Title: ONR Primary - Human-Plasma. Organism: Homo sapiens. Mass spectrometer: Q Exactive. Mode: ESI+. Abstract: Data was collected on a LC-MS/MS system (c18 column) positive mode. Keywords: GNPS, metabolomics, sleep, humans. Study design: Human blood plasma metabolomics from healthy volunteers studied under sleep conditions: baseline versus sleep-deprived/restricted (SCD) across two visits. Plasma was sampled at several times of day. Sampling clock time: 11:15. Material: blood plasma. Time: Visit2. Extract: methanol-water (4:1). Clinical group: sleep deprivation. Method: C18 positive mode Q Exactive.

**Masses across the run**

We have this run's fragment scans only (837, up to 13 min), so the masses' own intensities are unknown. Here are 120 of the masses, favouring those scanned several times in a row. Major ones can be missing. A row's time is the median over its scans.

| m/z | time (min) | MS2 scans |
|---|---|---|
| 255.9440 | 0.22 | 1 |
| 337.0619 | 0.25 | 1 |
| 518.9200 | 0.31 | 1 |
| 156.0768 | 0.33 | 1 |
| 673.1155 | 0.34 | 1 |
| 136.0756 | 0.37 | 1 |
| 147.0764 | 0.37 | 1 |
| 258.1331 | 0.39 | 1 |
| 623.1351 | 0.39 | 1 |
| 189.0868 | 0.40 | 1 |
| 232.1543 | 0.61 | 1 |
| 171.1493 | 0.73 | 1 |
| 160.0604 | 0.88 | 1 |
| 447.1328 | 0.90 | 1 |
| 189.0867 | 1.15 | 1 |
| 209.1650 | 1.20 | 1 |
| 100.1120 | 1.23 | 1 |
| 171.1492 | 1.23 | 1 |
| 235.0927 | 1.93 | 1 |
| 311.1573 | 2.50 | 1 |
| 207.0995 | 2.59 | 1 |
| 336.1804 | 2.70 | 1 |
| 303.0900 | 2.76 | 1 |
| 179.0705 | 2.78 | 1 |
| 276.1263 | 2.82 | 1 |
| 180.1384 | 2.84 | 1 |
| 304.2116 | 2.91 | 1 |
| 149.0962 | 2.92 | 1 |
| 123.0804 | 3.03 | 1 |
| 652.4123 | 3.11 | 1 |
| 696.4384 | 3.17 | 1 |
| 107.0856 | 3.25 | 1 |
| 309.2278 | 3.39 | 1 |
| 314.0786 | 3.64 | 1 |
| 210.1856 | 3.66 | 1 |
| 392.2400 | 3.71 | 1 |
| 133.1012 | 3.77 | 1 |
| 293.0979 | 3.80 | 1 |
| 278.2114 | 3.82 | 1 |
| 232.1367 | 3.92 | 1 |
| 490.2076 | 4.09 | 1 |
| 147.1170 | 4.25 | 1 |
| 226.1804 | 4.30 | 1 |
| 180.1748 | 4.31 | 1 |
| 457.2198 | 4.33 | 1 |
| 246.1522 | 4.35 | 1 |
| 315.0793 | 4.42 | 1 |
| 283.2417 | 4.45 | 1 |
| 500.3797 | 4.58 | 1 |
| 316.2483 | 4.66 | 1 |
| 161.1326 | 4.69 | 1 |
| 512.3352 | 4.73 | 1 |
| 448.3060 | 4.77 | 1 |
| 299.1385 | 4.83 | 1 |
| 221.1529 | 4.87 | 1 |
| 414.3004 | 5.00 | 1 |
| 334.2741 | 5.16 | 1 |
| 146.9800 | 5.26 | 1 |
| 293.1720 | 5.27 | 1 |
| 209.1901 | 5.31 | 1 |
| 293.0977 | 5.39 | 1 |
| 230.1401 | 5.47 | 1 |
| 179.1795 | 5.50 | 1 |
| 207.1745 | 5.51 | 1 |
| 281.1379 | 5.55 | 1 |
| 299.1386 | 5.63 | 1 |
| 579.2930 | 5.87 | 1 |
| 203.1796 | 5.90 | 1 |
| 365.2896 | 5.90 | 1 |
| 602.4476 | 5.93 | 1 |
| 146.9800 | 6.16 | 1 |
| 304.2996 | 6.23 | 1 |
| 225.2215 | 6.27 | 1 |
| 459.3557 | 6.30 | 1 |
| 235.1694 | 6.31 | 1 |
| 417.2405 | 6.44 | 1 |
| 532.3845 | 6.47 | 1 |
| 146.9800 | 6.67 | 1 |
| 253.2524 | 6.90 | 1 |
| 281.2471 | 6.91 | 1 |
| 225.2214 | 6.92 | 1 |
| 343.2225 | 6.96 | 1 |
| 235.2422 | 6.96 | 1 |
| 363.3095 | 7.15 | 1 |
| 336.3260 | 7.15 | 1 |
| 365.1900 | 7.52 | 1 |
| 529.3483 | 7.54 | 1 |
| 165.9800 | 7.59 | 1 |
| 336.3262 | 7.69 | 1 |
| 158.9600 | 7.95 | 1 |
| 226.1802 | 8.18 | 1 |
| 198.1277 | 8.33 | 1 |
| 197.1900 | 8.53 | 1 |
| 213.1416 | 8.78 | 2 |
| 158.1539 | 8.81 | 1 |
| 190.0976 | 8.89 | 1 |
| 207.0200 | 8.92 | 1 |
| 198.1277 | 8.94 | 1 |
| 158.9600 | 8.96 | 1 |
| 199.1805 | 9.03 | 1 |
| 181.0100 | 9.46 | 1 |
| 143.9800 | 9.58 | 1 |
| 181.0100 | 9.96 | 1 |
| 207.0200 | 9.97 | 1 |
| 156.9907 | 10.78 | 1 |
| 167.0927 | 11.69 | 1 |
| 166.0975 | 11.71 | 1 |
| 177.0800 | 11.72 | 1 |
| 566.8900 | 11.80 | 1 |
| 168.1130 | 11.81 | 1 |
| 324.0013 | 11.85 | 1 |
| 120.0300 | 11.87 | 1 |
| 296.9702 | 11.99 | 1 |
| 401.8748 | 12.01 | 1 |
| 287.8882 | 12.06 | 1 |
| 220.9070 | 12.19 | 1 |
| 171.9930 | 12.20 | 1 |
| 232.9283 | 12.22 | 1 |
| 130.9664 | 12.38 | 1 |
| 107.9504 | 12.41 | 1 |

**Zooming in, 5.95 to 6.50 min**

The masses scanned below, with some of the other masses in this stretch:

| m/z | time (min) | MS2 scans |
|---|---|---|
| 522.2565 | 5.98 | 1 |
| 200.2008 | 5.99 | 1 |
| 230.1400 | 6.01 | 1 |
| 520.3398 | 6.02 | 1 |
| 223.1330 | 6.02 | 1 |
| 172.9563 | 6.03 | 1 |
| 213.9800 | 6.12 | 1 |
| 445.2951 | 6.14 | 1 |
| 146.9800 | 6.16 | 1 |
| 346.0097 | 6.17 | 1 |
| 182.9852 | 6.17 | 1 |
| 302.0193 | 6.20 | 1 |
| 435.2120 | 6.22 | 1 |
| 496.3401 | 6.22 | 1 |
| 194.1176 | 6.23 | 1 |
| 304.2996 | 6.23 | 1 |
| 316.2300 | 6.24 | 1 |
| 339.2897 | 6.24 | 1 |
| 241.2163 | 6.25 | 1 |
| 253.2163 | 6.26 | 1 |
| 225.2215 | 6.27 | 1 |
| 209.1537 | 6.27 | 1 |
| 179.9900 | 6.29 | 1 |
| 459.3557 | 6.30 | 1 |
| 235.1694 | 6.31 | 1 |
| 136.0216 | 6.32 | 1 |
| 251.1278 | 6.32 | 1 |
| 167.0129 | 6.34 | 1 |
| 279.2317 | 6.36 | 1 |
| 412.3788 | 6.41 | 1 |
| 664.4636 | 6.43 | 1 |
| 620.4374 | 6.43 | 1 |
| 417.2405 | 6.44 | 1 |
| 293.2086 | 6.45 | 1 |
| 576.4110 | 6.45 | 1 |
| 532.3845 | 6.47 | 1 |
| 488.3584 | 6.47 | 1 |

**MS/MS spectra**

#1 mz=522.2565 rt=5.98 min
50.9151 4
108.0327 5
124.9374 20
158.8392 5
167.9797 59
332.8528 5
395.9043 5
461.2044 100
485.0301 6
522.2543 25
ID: Formula candidates: C24H46NO5P2S+, score 0.16.

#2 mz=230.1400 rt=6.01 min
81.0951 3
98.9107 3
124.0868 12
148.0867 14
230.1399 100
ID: Tentative composition C12H16N5+. Estimated probability 0.84.
Annotated peaks: 230.1399 precursor | 148.0867 C8H10N3+ loss of C4H6N2 | 124.0868 C6H10N3+

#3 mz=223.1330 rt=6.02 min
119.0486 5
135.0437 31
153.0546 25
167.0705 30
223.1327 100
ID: Ion C13H19O3+, likely [M+H]+ of C13H18O3; structure open. Estimated probability 0.90.
Annotated peaks: 223.1327 precursor | 167.0705 C9H11O3+ loss of C4H8 | 153.0546 C8H9O3+ loss of C5H10 | 135.0437 C8H7O2+ loss of C5H12O | 119.0486 C8H7O+

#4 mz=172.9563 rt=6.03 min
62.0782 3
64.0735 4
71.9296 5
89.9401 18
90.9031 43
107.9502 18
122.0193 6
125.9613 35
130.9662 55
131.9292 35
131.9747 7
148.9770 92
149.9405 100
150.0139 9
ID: Likely inorganic or metal-containing ion. Estimated probability 0.80.

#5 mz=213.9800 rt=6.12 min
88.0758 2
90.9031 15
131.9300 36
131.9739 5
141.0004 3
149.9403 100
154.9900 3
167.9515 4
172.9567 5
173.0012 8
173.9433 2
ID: Likely inorganic or metal-containing ion. Estimated probability 0.80.

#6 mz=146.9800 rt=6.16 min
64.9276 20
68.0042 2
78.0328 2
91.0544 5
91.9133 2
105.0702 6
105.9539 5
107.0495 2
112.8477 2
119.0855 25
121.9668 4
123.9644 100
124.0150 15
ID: Likely inorganic or metal-containing ion. This scan alone may not settle the call. Estimated probability 0.76.

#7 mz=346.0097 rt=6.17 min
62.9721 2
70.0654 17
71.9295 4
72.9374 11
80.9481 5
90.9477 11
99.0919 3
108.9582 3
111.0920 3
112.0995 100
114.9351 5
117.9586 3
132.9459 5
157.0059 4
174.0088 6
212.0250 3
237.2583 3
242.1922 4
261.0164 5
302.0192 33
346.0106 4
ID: Mass differences fit CO2 to 302.0192. By mass alone: 70.0654 C4H8N+.

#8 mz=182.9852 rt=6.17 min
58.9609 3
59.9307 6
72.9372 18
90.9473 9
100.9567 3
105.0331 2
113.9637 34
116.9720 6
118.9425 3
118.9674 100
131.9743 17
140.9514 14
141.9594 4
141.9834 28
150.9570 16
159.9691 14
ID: Likely inorganic or metal-containing ion. Estimated probability 0.80.

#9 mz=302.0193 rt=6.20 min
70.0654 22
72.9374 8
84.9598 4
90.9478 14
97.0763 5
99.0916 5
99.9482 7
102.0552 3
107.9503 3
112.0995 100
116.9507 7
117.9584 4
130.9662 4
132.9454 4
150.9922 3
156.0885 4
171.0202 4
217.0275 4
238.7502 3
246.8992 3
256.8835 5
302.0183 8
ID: By mass alone: 99.0916 C5H11N2+, 70.0654 C4H8N+.

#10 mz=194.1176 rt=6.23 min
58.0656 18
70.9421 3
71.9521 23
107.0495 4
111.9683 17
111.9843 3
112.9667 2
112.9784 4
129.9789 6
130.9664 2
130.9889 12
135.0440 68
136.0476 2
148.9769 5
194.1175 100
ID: Ion C11H16NO2+, likely [M]+ of C11H16NO2; structure open. Estimated probability 0.81.
Structure candidates for C11H16NO2 [M]+, most likely first: (4-carboxyphenyl)methyl-trimethylazanium, C[N+](C)(C)Cc1ccc(C(=O)O)cc1, p=0.48 | (3-carboxyphenyl)methyl-trimethylazanium, C[N+](C)(C)Cc1cccc(C(=O)O)c1, p=0.03 | other, p=0.49
Annotated peaks: 194.1175 precursor | 135.0440 C8H7O2+ loss of C3H9N | 107.0495 C7H7O+ loss of C4H9NO | 58.0656 C3H8N+

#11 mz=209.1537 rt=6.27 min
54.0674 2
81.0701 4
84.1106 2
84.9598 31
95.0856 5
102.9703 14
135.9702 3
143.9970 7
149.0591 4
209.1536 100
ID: Ion formula C13H21O2+; adduct and structure open. This scan alone may not settle the call.

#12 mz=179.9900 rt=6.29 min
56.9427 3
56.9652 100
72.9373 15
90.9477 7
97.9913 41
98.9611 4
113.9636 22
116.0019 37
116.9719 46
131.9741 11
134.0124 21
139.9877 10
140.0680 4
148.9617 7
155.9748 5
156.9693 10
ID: Likely inorganic or metal-containing ion. Estimated probability 0.80.

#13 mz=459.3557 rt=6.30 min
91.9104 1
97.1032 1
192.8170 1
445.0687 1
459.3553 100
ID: Tentative composition C26H48N2NaO3+. Another ion of the same compound would help confirm this.

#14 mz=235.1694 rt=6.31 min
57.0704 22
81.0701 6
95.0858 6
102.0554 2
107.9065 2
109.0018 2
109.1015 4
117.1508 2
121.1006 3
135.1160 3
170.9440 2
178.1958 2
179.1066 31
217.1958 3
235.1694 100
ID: [M+H]+ of C15H22O2, probably 3,5-Ditert-butyl-4-hydroxybenzaldehyde, CC(C)(C)c1cc(C=O)cc(C(C)(C)C)c1O. Estimated probability 0.83.
Structure candidates for C15H22O2 [M+H]+, most likely first: 3,5-Ditert-butyl-4-hydroxybenzaldehyde, CC(C)(C)c1cc(C=O)cc(C(C)(C)C)c1O, p=0.83 | 3,5-Di-tert-butylsalicylaldehyde, CC(C)(C)c1cc(C=O)c(O)c(C(C)(C)C)c1, p=0.06 | other, p=0.11
Annotated peaks: 235.1694 precursor | 179.1066 C11H15O2+ (*c1cc(C=O)cc(C(C)(C)C)c1O) | 135.1160 C10H15+ | 121.1006 C9H13+ | 109.1015 C8H13+ | 95.0858 C7H11+ | 81.0701 C6H9+ | 57.0704 C4H9+ (*C(C)(C)C)

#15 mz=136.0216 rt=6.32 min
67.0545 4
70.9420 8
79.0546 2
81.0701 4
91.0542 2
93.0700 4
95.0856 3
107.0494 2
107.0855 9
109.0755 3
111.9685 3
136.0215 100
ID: Tentative composition C7H6NS+.

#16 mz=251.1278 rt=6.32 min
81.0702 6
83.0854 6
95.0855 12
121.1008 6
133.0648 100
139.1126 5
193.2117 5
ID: Ion C14H19O4+, likely [M+H]+ of C14H18O4; structure open. Estimated probability 0.77.
Annotated peaks: 139.1126 C9H15O+ | 133.0648 C9H9O+ | 121.1008 C9H13+ | 95.0855 C7H11+ | 83.0854 C6H11+ | 81.0702 C6H9+

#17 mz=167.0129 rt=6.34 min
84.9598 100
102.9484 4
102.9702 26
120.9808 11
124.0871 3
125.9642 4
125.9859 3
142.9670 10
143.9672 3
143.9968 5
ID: Likely inorganic or metal-containing ion. Estimated probability 0.80.

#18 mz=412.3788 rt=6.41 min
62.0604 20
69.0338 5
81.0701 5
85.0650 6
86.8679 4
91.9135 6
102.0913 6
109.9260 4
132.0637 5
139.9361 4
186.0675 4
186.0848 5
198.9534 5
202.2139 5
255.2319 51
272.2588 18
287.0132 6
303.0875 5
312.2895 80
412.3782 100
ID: Ion C25H50NO3+, likely [M+H]+ of C25H49NO3; structure open. Estimated probability 0.86. Class: Fatty Acyls.
Structure candidates for C25H49NO3 [M+H]+, most likely first: CCCCCCCCCCCCCC(=O)OCCN1C(C)(C)CC(O)CC1(C)C (in silico), p=0.18 | other, p=0.82
Annotated peaks: 412.3782 precursor | 312.2895 C19H38NO2+ | 272.2588 C16H34NO2+ | 255.2319 C16H31O2+ | 102.0913 C5H12NO+ | 85.0650 C5H9O+ | 81.0701 C6H9+ | 69.0338 C4H5O+ | 62.0604 C2H8NO+

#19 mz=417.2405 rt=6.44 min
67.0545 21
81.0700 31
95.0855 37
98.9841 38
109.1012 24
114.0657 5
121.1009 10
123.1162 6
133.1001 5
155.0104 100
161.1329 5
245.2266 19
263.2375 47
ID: Tentative composition C21H38O6P+. Estimated probability 0.64.
Structure candidates for C21H37O6P [M+H]+, most likely first: CPA(18:2(9Z,12Z)/0:0), CCCCCC=CCC=CCCCCCCCC(=O)OCC1COP(=O)(O)O1, p=0.43 | other, p=0.57
Annotated peaks: 263.2375 C18H31O+ | 245.2266 C18H29+ | 161.1329 C12H17+ | 155.0104 C3H8O5P+ | 123.1162 C9H15+ | 121.1009 C9H13+ | 109.1012 C8H13+ | 98.9841 H4O4P+ | 95.0855 C7H11+ | 81.0700 C6H9+ | 67.0545 C5H7+

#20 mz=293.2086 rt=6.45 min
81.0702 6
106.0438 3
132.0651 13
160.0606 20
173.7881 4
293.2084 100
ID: Tentative composition C16H30NaO3+. Another ion of the same compound would help confirm this.

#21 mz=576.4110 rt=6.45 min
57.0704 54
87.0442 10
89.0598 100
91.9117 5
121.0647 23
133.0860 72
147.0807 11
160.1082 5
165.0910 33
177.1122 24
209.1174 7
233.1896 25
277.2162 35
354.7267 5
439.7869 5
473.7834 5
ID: [M+NH4]+ of C30H54O9; best candidate, uncertain: Anapoe-X-114, CC(C)(C)CC(C)(C)c1ccc(OCCOCCOCCOCCOCCOCCOCCOCCO)cc1. Estimated probability 0.52.
Structure candidates for C30H54O9 [M+NH4]+, most likely first: Anapoe-X-114, CC(C)(C)CC(C)(C)c1ccc(OCCOCCOCCOCCOCCOCCOCCOCCO)cc1, p=0.52 | CCCCCCCCc1ccc(OCCOCCOCCOCCOCCOCCOCCOCCO)cc1, p=0.11 | other, p=0.37
Annotated peaks: 277.2162 C18H29O2+ | 233.1896 C16H25O+ | 209.1174 C12H17O3+ | 177.1122 C8H17O4+ | 165.0910 C10H13O2+ | 147.0807 C10H11O+ | 133.0860 C6H13O3+ | 121.0647 C8H9O+ | 89.0598 C4H9O2+ | 87.0442 C4H7O2+ | 57.0704 C4H9+

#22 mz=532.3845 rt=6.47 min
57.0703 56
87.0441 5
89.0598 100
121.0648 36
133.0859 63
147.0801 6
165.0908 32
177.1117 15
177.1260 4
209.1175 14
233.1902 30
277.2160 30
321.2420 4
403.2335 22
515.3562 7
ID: [M+NH4]+ of C28H50O8, probably CC(C)(C)CC(C)(C)c1ccc(OCCOCCOCCOCCOCCOCCOCCO)cc1. Estimated probability 0.78. Class: Benzene and substituted derivatives.
Structure candidates for C28H50O8 [M+NH4]+, most likely first: CC(C)(C)CC(C)(C)c1ccc(OCCOCCOCCOCCOCCOCCOCCO)cc1, p=0.78 | other, p=0.22
Annotated peaks: 515.3562 C28H51O8+ loss of NH3 | 403.2335 C20H35O8+ (*c1ccc(OCCOCCOCCOCCOCCOCCOCCO)cc1) | 277.2160 C18H29O2+ (*CCOCCOc1ccc(C(C)(C)CC(C)(C)C)cc1) | 233.1902 C16H25O+ (*CCOc1ccc(C(C)(C)CC(C)(C)C)cc1) | 209.1175 C12H17O3+ | 165.0908 C10H13O2+ | 147.0801 C10H11O+ | 121.0648 C8H9O+ | 87.0441 C4H7O2+ | 57.0703 C4H9+ (*C(C)(C)C)

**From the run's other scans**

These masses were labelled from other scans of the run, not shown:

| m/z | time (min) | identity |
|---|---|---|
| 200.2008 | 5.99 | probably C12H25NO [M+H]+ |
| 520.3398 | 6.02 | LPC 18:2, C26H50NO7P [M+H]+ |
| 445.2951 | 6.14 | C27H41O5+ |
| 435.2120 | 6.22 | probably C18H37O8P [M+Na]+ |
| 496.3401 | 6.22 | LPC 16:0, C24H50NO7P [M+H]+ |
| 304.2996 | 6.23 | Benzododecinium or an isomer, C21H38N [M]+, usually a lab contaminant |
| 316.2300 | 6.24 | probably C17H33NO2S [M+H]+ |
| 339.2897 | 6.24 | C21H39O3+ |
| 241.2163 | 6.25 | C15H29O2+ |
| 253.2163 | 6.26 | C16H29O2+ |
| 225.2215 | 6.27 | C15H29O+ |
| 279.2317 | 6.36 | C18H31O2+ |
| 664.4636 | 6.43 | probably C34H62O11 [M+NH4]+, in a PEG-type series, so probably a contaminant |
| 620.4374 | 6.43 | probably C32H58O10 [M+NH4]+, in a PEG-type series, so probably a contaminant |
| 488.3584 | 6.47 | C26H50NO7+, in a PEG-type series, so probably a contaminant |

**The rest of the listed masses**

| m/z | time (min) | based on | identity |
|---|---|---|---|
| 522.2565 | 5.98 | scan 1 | unknown |
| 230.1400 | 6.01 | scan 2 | tentatively C12H16N5+ |
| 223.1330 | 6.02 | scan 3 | probably C13H18O3 [M+H]+ |
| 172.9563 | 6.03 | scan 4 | probably an inorganic or metal-containing ion |
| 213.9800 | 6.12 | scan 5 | probably an inorganic or metal-containing ion |
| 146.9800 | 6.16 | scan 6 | probably an inorganic or metal-containing ion |
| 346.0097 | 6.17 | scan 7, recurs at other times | unknown (perhaps background, or a peak's tail) |
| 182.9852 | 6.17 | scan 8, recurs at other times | probably an inorganic or metal-containing ion (perhaps background, or a peak's tail) |
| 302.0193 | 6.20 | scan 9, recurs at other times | unknown (perhaps background, or a peak's tail) |
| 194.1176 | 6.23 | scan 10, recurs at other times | probably C11H16NO2 [M]+ (perhaps background, or a peak's tail) |
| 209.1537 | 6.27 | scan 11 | probably C13H21O2+ |
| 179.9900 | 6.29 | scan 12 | probably an inorganic or metal-containing ion |
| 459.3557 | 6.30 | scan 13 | tentatively C26H48N2NaO3+ |
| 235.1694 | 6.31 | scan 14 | likely 3,5-Ditert-butyl-4-hydroxybenzaldehyde, C15H22O2 [M+H]+, usually a lab contaminant |
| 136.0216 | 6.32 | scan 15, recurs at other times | tentatively C7H6NS+ (perhaps background, or a peak's tail) |
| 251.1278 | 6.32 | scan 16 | probably C14H18O4 [M+H]+ |
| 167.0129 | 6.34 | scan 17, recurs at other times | probably an inorganic or metal-containing ion (perhaps background, or a peak's tail) |
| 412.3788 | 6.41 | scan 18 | probably C25H49NO3 [M+H]+ |
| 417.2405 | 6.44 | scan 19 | tentatively C21H38O6P+ |
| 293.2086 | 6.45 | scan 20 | tentatively C16H30NaO3+ |
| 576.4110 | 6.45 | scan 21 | tentatively Anapoe-X-114, C30H54O9 [M+NH4]+, usually a lab contaminant |
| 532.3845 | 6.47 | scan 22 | likely CC(C)(C)CC(C)(C)c1ccc(OCCOCCOCCOCCOCCOCCOCCO)cc1, C28H50O8 [M+NH4]+, usually a lab contaminant |